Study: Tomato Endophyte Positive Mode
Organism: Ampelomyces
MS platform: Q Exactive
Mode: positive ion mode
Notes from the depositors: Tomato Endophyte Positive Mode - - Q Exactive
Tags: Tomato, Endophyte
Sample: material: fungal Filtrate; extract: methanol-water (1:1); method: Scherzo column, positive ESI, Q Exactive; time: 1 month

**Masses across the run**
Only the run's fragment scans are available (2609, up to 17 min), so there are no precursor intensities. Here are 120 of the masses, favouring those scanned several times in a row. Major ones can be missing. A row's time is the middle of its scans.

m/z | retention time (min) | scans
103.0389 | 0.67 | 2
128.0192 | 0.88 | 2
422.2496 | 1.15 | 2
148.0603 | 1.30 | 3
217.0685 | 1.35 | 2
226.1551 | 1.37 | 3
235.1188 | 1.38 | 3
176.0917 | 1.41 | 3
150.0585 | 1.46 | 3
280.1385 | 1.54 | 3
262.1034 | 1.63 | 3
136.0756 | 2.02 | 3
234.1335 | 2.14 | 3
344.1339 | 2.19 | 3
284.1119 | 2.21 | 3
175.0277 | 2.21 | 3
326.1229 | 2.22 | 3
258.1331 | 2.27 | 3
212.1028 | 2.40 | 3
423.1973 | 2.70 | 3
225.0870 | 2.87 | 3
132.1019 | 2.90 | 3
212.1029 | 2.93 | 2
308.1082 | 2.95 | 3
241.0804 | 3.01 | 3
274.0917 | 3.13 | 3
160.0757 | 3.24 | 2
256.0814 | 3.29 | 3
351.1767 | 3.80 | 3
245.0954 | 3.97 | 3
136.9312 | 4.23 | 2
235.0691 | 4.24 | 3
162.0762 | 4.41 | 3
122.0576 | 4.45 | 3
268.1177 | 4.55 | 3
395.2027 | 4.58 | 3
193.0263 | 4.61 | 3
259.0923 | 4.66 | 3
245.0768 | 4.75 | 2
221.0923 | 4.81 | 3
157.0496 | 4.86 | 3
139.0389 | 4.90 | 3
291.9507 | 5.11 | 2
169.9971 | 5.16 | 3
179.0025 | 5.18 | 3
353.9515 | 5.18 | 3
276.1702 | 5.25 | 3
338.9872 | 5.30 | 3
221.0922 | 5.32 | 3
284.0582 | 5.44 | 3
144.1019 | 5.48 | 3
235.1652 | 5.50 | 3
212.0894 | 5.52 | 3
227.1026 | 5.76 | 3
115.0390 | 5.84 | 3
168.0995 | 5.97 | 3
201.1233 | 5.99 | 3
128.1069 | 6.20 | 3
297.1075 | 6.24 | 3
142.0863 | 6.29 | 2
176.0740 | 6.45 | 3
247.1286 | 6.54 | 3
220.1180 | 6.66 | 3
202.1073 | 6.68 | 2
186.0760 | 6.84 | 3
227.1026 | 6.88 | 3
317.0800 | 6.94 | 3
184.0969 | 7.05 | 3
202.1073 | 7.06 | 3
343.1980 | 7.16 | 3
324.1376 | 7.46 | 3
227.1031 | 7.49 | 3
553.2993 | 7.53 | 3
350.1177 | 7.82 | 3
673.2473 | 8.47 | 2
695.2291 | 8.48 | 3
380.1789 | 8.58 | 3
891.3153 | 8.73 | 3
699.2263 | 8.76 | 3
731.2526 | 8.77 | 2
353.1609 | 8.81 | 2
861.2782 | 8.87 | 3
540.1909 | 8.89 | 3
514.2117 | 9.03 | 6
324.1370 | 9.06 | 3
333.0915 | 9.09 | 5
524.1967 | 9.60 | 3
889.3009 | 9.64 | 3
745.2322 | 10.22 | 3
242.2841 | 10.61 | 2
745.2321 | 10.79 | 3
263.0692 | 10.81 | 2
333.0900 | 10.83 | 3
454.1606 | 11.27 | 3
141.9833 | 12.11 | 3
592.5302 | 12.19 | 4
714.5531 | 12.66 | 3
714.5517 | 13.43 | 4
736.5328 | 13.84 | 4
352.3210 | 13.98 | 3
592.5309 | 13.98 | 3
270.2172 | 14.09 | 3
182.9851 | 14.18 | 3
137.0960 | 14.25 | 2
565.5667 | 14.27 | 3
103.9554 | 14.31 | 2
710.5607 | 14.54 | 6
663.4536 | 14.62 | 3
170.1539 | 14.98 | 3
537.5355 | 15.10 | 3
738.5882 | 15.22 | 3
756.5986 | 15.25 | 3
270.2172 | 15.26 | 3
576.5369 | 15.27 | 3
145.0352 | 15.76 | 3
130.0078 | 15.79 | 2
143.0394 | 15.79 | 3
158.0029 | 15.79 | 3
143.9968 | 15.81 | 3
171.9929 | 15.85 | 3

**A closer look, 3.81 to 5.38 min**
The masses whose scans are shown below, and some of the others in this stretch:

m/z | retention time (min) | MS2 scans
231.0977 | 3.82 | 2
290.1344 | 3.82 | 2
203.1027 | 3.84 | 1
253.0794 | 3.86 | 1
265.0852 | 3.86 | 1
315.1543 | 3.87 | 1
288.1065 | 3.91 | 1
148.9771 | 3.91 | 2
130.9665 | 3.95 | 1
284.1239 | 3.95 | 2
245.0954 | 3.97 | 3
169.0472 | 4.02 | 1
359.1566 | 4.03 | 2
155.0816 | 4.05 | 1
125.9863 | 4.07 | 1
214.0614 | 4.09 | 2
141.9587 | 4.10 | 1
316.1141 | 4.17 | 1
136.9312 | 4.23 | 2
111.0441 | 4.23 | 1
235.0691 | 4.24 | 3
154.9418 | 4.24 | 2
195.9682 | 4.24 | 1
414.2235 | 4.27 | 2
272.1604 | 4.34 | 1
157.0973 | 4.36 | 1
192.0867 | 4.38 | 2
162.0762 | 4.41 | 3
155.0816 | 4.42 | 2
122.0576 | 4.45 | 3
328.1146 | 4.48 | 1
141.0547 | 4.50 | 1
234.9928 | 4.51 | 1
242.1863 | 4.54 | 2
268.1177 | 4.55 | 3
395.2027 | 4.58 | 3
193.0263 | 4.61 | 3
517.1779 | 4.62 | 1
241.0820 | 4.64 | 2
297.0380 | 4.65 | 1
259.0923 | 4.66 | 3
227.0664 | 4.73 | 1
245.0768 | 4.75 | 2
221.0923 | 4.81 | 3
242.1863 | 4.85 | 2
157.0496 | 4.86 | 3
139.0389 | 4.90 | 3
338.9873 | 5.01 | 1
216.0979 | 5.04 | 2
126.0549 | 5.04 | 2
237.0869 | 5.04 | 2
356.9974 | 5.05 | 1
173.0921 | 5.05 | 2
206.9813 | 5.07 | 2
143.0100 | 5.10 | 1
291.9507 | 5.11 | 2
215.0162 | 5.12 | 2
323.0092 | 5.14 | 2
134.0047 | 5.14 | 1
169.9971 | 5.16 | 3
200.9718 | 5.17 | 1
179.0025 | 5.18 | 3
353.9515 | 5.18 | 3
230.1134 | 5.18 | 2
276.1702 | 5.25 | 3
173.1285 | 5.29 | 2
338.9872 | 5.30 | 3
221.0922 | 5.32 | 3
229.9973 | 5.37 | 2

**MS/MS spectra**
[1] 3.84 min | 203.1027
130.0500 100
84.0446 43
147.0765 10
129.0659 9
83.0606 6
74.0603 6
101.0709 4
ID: The ion is C8H15N2O4+. Confidence 1.00.
Assigned peaks:
- 147.0765 C5H11N2O3+ loss of C3H4O
- 130.0500 C5H8NO3+ loss of C3H7NO
- 129.0659 C5H9N2O2+ loss of C3H6O2
- 84.0446 C4H6NO+ loss of C4H9NO3
- 83.0606 C4H7N2+ loss of C4H8O4
- 74.0603 C3H8NO+ loss of C5H7NO3

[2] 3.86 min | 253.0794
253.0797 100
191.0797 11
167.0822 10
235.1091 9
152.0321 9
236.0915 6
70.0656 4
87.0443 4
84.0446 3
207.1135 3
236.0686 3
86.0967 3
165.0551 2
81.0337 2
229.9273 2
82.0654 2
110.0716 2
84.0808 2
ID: The ion is C9H14N2NaO5+. Another ion of the same compound would help confirm this. Confidence 0.98.
Assigned peaks:
- 253.0797 C9H14N2NaO5+ (precursor)
- 191.0797 C8H12N2NaO2+ loss of CH2O3
- 167.0822 C8H11N2O2+ loss of CH3NaO3
- 165.0551 C9H9O3+
- 152.0321 C5H7NNaO3+ loss of C4H7NO2
- 87.0443 C4H7O2+ loss of C5H7N2NaO3
- 86.0967 C5H12N+ loss of C4H2NNaO5
- 84.0808 C5H10N+ loss of C4H4NNaO5
- 84.0446 C4H6NO+ loss of C5H8NNaO4
- 82.0654 C5H8N+ loss of C4H6NNaO5
- 81.0337 C5H5O+ loss of C4H9N2NaO4
- 70.0656 C4H8N+ loss of C5H6NNaO5

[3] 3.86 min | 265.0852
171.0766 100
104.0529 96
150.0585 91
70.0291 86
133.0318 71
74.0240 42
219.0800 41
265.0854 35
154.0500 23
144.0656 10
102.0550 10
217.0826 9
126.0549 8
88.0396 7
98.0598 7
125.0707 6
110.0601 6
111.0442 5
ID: [M+H]+ of C9H16N2O5S, probably CSCCC(NC(=O)CC(N)C(=O)O)C(=O)O. Confidence 0.78.
Candidates for C9H16N2O5S [M+H]+, with the chance of each:
- 0.78 CSCCC(NC(=O)CC(N)C(=O)O)C(=O)O
- 0.22 something else
Assigned peaks:
- 265.0854 C9H17N2O5S+ (precursor)
- 219.0800 C8H15N2O3S+ loss of CH2O2
- 217.0826 C8H13N2O5+ loss of CH4S
- 171.0766 C7H11N2O3+ loss of C2H6O2S
- 154.0500 C7H8NO3+
- 150.0585 C5H12NO2S+ loss of C4H5NO3
- 144.0656 C6H10NO3+ loss of C3H7NO2S
- 133.0318 C5H9O2S+ loss of C4H8N2O3
- 126.0549 C6H8NO2+ loss of C3H9NO3S
- 125.0707 C6H9N2O+ loss of C3H8O4S
- 111.0442 C6H7O2+ loss of C3H10N2O3S
- 110.0601 C6H8NO+ loss of C3H9NO4S
- 104.0529 C4H10NS+ loss of C5H7NO5
- 102.0550 C4H8NO2+ loss of C5H9NO3S
- 98.0598 C5H8NO+ loss of C4H9NO4S
- 88.0396 C3H6NO2+ loss of C6H11NO3S
- 74.0240 C2H4NO2+ loss of C7H13NO3S
- 70.0291 C3H4NO+ loss of C6H13NO4S

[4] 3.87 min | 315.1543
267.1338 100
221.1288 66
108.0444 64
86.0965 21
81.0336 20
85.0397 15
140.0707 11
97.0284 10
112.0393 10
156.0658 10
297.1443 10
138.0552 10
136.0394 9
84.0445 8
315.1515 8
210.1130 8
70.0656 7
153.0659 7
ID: Ion C14H23N2O6+; neutral C14H22N2O6, RDBE 5; structure open.
Assigned peaks:
- 315.1515 C14H23N2O6+ (precursor)
- 297.1443 C14H21N2O5+ loss of H2O
- 267.1338 C13H19N2O4+ loss of CH4O2
- 221.1288 C12H17N2O2+ loss of C2H6O4
- 210.1130 C11H16NO3+ loss of C3H7NO3
- 156.0658 C7H10NO3+ loss of C7H13NO3
- 153.0659 C7H9N2O2+ loss of C7H14O4
- 140.0707 C7H10NO2+ loss of C7H13NO4
- 138.0552 C7H8NO2+ loss of C7H15NO4
- 136.0394 C7H6NO2+ loss of C7H17NO4
- 112.0393 C5H6NO2+
- 108.0444 C6H6NO+
- 97.0284 C5H5O2+
- 86.0965 C5H12N+
- 85.0397 C3H5N2O+
- 84.0445 C4H6NO+
- 81.0336 C5H5O+
- 70.0656 C4H8N+

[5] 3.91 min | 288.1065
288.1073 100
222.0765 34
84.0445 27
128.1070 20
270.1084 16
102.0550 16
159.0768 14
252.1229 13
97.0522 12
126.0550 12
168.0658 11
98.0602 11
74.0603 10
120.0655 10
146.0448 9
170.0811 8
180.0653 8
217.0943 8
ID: Precursor loses C6H10O5 to 126.0550. Low-mass fragments fit 170.0811 C8H12NO3+, 168.0658 C8H10NO3+, 159.0768 C6H11N2O3+, 146.0448 C5H8NO4+, 128.1070 C7H14NO+, 126.0550 C6H8NO2+, 120.0655 C4H10NO3+, 102.0550 C4H8NO2+, 98.0602 C5H8NO+, 84.0445 C4H6NO+, 74.0603 C3H8NO+. Commonly read as 84.0445 (glutamate or glutamine fragment), though other structures fit.

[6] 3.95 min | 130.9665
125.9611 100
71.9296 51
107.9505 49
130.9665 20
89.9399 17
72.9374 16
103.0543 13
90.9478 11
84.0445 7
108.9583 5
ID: Likely inorganic or metal-containing ion. Confidence 0.80.

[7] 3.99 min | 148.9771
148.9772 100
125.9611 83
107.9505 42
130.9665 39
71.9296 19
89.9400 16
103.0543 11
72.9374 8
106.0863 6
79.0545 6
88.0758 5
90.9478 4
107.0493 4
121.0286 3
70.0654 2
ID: Reads as iron adduct ion (FeC2H7NO3+). Confidence 0.97.

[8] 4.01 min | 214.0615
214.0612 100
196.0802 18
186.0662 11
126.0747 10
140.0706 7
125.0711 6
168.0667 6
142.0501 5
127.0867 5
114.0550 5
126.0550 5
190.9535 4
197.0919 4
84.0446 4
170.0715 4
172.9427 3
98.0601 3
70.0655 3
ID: Precursor loses CO to 186.0662, CO2 to 170.0715. Low-mass fragments fit 170.0715 C10H8N3+, 140.0706 C7H10NO2+, 126.0550 C6H8NO2+, 114.0550 C5H8NO2+, 98.0601 C5H8NO+, 84.0446 C4H6NO+, 70.0655 C4H8N+. Commonly read as 84.0446 (glutamate or glutamine fragment), 70.0655 (proline immonium), though other structures fit.

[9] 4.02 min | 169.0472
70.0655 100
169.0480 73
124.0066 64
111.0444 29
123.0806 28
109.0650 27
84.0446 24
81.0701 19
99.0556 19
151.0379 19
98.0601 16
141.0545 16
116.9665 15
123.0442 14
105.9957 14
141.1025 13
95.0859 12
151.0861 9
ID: Precursor loses H2O to 151.0379. Low-mass fragments fit 99.0556 C4H7N2O+.

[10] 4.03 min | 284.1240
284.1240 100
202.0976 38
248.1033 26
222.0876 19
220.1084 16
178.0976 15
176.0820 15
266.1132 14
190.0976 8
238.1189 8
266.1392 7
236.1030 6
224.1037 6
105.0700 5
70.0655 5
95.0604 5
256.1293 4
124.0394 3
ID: Ion C12H18N3O5+, likely [M+H]+ of C12H17N3O5; structure open. Confidence 0.75.
Assigned peaks:
- 284.1240 C12H18N3O5+ (precursor)
- 266.1132 C12H16N3O4+ loss of H2O
- 256.1293 C11H18N3O4+ loss of CO
- 248.1033 C12H14N3O3+ loss of 2 H2O
- 238.1189 C11H16N3O3+ loss of CH2O2
- 236.1030 C11H14N3O3+ loss of CH4O2
- 224.1037 C10H14N3O3+ loss of C2H4O2
- 222.0876 C10H12N3O3+ loss of C2H6O2
- 220.1084 C11H14N3O2+ loss of CH2O2 + H2O
- 202.0976 C11H12N3O+
- 190.0976 C10H12N3O+ loss of C2H6O4
- 178.0976 C9H12N3O+ loss of C3H6O4
- 176.0820 C9H10N3O+ loss of C3H8O4
- 124.0394 C6H6NO2+ loss of C6H12N2O3
- 105.0700 C8H9+ loss of C4H9N3O5
- 95.0604 C5H7N2+ loss of C7H11NO5
- 70.0655 C4H8N+

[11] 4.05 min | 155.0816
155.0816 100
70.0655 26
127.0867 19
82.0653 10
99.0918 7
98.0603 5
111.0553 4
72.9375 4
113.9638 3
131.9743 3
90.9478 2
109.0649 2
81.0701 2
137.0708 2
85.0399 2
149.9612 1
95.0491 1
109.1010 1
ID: [M+H]+ of C7H10N2O2; probably Cyclo-prolylglycine, O=C1NCC(=O)N2CCCC12 or a near isomer. Confidence 0.89.
Assigned peaks:
- 155.0816 C7H11N2O2+ (precursor)
- 137.0708 C7H9N2O+ loss of H2O
- 127.0867 C6H11N2O+ loss of CO
- 111.0553 C5H7N2O+ loss of C2H4O
- 99.0918 C5H11N2+ loss of C2O2
- 98.0603 C5H8NO+ loss of C2H3NO
- 95.0491 C6H7O+ loss of CH4N2O
- 85.0399 C3H5N2O+ loss of C4H6O
- 82.0653 C5H8N+ loss of C2H3NO2
- 81.0701 C6H9+ loss of CH2N2O2
- 70.0655 C4H8N+ loss of C3H3NO2

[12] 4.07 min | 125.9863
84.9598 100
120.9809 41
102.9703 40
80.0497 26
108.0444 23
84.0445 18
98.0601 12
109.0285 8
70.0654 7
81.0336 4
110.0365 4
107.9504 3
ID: Reads as calcium adduct ion (CaC3H4NO2+). Confidence 0.65.

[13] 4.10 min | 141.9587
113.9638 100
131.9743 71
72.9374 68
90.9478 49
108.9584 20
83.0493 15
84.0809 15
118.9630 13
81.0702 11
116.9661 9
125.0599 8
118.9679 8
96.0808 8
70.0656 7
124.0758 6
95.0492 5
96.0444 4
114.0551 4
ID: Likely inorganic or metal-containing ion. Confidence 0.80.

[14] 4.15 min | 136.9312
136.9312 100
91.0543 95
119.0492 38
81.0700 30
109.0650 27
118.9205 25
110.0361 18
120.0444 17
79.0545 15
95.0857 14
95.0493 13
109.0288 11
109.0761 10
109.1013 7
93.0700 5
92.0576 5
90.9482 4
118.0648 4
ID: Precursor loses H2O to 118.9205.

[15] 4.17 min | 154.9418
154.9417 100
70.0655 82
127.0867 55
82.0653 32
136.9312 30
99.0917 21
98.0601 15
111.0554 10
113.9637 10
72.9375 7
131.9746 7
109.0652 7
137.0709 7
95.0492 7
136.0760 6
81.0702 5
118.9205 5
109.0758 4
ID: Precursor loses H2O to 136.9312.

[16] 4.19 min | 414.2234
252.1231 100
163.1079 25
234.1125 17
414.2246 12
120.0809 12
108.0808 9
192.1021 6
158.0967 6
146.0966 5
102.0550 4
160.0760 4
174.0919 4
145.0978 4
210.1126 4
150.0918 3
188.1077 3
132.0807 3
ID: Ion formula probably C19H32N3O7+. Confidence 0.59.
Assigned peaks:
- 414.2246 C19H32N3O7+ (precursor)
- 252.1231 C13H18NO4+ loss of C6H14N2O3
- 234.1125 C13H16NO3+ loss of C6H16N2O4
- 192.1021 C11H14NO2+
- 163.1079 C6H15N2O3+
- 158.0967 C11H12N+
- 146.0966 C10H12N+
- 120.0809 C8H10N+
- 108.0808 C7H10N+
- 102.0550 C4H8NO2+

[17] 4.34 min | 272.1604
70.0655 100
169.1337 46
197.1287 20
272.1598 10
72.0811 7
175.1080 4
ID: [M+H]+ of C12H21N3O4; probably Pro-Val-Gly, CC(C)C(NC(=O)C1CCCN1)C(=O)NCC(=O)O or a near isomer. Confidence 0.80.
Assigned peaks:
- 272.1598 C12H22N3O4+ (precursor)
- 197.1287 C10H17N2O2+ loss of C2H5NO2
- 175.1080 C7H15N2O3+ loss of C5H7NO
- 169.1337 C9H17N2O+ loss of C3H5NO3
- 72.0811 C4H10N+
- 70.0655 C4H8N+

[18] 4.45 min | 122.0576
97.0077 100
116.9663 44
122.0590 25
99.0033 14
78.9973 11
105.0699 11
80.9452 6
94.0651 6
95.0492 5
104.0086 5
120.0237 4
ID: No annotation.

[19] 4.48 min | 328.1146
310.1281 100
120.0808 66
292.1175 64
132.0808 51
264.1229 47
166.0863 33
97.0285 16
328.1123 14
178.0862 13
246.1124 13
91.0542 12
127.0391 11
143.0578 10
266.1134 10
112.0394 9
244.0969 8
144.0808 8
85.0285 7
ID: Low-mass fragments fit 144.0808 C10H10N+, 132.0808 C9H10N+, 127.0391 C6H7O3+, 120.0808 C8H10N+, 112.0394 C5H6NO2+, 97.0285 C5H5O2+, 91.0542 C7H7+, 85.0285 C4H5O2+. Commonly read as 120.0808 (phenylalanine immonium), though other structures fit.

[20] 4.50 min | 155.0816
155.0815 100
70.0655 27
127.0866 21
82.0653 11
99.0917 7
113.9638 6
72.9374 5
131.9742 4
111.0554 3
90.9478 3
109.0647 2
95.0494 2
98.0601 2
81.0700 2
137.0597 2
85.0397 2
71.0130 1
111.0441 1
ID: [M+H]+ of C7H10N2O2; probably Cyclo-prolylglycine, O=C1NCC(=O)N2CCCC12 or a near isomer. Confidence 0.88.
Assigned peaks:
- 155.0815 C7H11N2O2+ (precursor)
- 127.0866 C6H11N2O+ loss of CO
- 111.0554 C5H7N2O+ loss of C2H4O
- 111.0441 C6H7O2+ loss of CH4N2
- 99.0917 C5H11N2+ loss of C2O2
- 98.0601 C5H8NO+ loss of C2H3NO
- 95.0494 C6H7O+ loss of CH4N2O
- 85.0397 C3H5N2O+ loss of C4H6O
- 82.0653 C5H8N+ loss of C2H3NO2
- 81.0700 C6H9+ loss of CH2N2O2
- 71.0130 C3H3O2+ loss of C4H8N2
- 70.0655 C4H8N+ loss of C3H3NO2

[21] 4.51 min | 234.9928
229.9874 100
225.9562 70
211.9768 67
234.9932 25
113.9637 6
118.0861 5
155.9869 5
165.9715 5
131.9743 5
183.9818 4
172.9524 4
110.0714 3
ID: Likely inorganic or metal-containing ion. Confidence 0.80.

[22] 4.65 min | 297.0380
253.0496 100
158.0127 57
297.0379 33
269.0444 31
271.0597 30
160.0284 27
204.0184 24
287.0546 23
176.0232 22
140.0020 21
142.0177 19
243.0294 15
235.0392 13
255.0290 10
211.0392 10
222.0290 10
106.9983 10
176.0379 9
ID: Candidate ion formulas, none certain: C11H10ClN4O4+ 0.15. Precursor loses CO to 269.0444.

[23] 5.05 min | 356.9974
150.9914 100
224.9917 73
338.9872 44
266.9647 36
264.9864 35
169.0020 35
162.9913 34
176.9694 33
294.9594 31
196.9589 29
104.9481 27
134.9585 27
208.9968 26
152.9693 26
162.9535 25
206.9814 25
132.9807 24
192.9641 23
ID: Likely inorganic or metal-containing ion. Confidence 0.65.

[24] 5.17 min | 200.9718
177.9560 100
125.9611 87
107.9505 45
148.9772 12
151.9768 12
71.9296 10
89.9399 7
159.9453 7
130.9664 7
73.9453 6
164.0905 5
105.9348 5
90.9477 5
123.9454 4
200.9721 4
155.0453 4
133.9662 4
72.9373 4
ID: Likely inorganic or metal-containing ion. Confidence 0.80.

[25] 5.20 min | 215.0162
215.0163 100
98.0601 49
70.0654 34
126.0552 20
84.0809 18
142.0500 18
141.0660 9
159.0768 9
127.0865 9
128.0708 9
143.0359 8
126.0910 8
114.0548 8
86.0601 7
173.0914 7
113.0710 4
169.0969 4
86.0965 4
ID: Unknown.

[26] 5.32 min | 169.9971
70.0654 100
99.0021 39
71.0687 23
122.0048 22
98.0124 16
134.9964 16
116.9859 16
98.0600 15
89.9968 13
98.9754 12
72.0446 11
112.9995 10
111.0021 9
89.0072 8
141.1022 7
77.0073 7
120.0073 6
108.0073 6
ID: Unassigned.

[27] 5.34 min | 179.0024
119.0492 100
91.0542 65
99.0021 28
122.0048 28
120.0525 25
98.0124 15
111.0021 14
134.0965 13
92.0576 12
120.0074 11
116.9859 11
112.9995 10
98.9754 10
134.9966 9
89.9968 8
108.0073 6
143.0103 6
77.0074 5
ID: Unassigned.

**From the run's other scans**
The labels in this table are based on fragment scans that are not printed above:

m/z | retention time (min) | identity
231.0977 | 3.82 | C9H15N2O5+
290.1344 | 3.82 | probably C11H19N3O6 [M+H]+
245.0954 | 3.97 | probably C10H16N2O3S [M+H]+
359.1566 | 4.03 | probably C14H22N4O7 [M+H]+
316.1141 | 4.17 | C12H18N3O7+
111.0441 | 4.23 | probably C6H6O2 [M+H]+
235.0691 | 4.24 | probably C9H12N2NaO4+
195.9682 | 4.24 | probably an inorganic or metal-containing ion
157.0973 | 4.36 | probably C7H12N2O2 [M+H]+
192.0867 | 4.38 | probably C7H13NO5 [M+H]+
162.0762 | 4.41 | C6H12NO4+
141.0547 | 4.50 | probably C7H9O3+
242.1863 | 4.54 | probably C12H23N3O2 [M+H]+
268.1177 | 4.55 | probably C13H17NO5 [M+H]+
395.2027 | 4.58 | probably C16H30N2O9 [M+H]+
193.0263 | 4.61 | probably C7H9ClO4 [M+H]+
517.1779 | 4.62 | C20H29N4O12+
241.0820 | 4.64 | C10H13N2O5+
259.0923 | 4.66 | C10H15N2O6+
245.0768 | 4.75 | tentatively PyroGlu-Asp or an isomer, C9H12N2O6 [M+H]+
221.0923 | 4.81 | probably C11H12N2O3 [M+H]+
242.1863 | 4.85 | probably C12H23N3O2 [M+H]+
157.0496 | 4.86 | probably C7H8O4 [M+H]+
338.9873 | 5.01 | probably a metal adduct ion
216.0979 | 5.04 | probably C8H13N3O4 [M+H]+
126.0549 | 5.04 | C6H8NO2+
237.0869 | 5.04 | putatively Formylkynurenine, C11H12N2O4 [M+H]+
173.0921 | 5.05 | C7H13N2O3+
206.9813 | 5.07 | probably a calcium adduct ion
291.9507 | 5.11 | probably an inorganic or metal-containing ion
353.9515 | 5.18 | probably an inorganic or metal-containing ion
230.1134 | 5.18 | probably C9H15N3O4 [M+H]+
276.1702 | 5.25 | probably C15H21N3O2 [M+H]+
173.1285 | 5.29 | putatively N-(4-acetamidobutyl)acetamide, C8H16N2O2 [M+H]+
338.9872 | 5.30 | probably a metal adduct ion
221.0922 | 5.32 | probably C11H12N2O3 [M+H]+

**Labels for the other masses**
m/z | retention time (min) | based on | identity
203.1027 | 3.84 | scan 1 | C8H15N2O4+
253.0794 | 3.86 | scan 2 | probably C9H14N2NaO5+
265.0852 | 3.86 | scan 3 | likely CSCCC(NC(=O)CC(N)C(=O)O)C(=O)O, C9H16N2O5S [M+H]+
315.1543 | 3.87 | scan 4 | C14H23N2O6+
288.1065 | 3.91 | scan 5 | not assigned
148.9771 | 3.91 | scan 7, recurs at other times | probably an iron adduct ion (perhaps background, or a peak's tail)
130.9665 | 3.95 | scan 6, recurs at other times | probably an inorganic or metal-containing ion (perhaps background, or a peak's tail)
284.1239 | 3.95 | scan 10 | probably C12H17N3O5 [M+H]+
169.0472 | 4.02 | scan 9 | not assigned
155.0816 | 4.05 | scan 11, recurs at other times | likely Cyclo-prolylglycine or an isomer, C7H10N2O2 [M+H]+ (perhaps background, or a peak's tail)
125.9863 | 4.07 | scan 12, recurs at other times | probably a calcium adduct ion (perhaps background, or a peak's tail)
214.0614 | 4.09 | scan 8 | not assigned
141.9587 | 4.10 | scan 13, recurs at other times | probably an inorganic or metal-containing ion (perhaps background, or a peak's tail)
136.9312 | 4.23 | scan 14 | not assigned
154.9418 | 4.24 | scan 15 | not assigned
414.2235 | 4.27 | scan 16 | tentatively C19H32N3O7+
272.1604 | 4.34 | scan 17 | likely Pro-Val-Gly or an isomer, C12H21N3O4 [M+H]+
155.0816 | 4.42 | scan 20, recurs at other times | likely Cyclo-prolylglycine or an isomer, C7H10N2O2 [M+H]+ (perhaps background, or a peak's tail)
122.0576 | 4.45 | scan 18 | not assigned
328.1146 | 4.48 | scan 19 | not assigned
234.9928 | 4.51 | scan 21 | probably an inorganic or metal-containing ion
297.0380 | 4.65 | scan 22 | not assigned
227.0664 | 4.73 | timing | probably [M+H-H2O]+ of the molecule that gives 245.0768 (tentatively PyroGlu-Asp or an isomer)
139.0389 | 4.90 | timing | probably [M+H-H2O]+ of the molecule that gives 157.0496 (C7H8O4)
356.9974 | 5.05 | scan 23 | probably an inorganic or metal-containing ion
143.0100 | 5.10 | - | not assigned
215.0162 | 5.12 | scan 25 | not assigned
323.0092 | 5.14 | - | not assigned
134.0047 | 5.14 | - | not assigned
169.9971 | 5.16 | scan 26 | not assigned
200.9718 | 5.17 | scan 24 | probably an inorganic or metal-containing ion
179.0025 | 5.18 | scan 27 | not assigned
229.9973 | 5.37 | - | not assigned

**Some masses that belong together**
- At 4.75 min, 2 masses probably come from one molecule, tentatively PyroGlu-Asp or an isomer (C9H12N2O6): 245.0768 [M+H]+ and 227.0664 [M+H-H2O]+.
- At 4.86 min, 2 masses probably come from one molecule, C7H8O4: 157.0496 [M+H]+ and 139.0389 [M+H-H2O]+.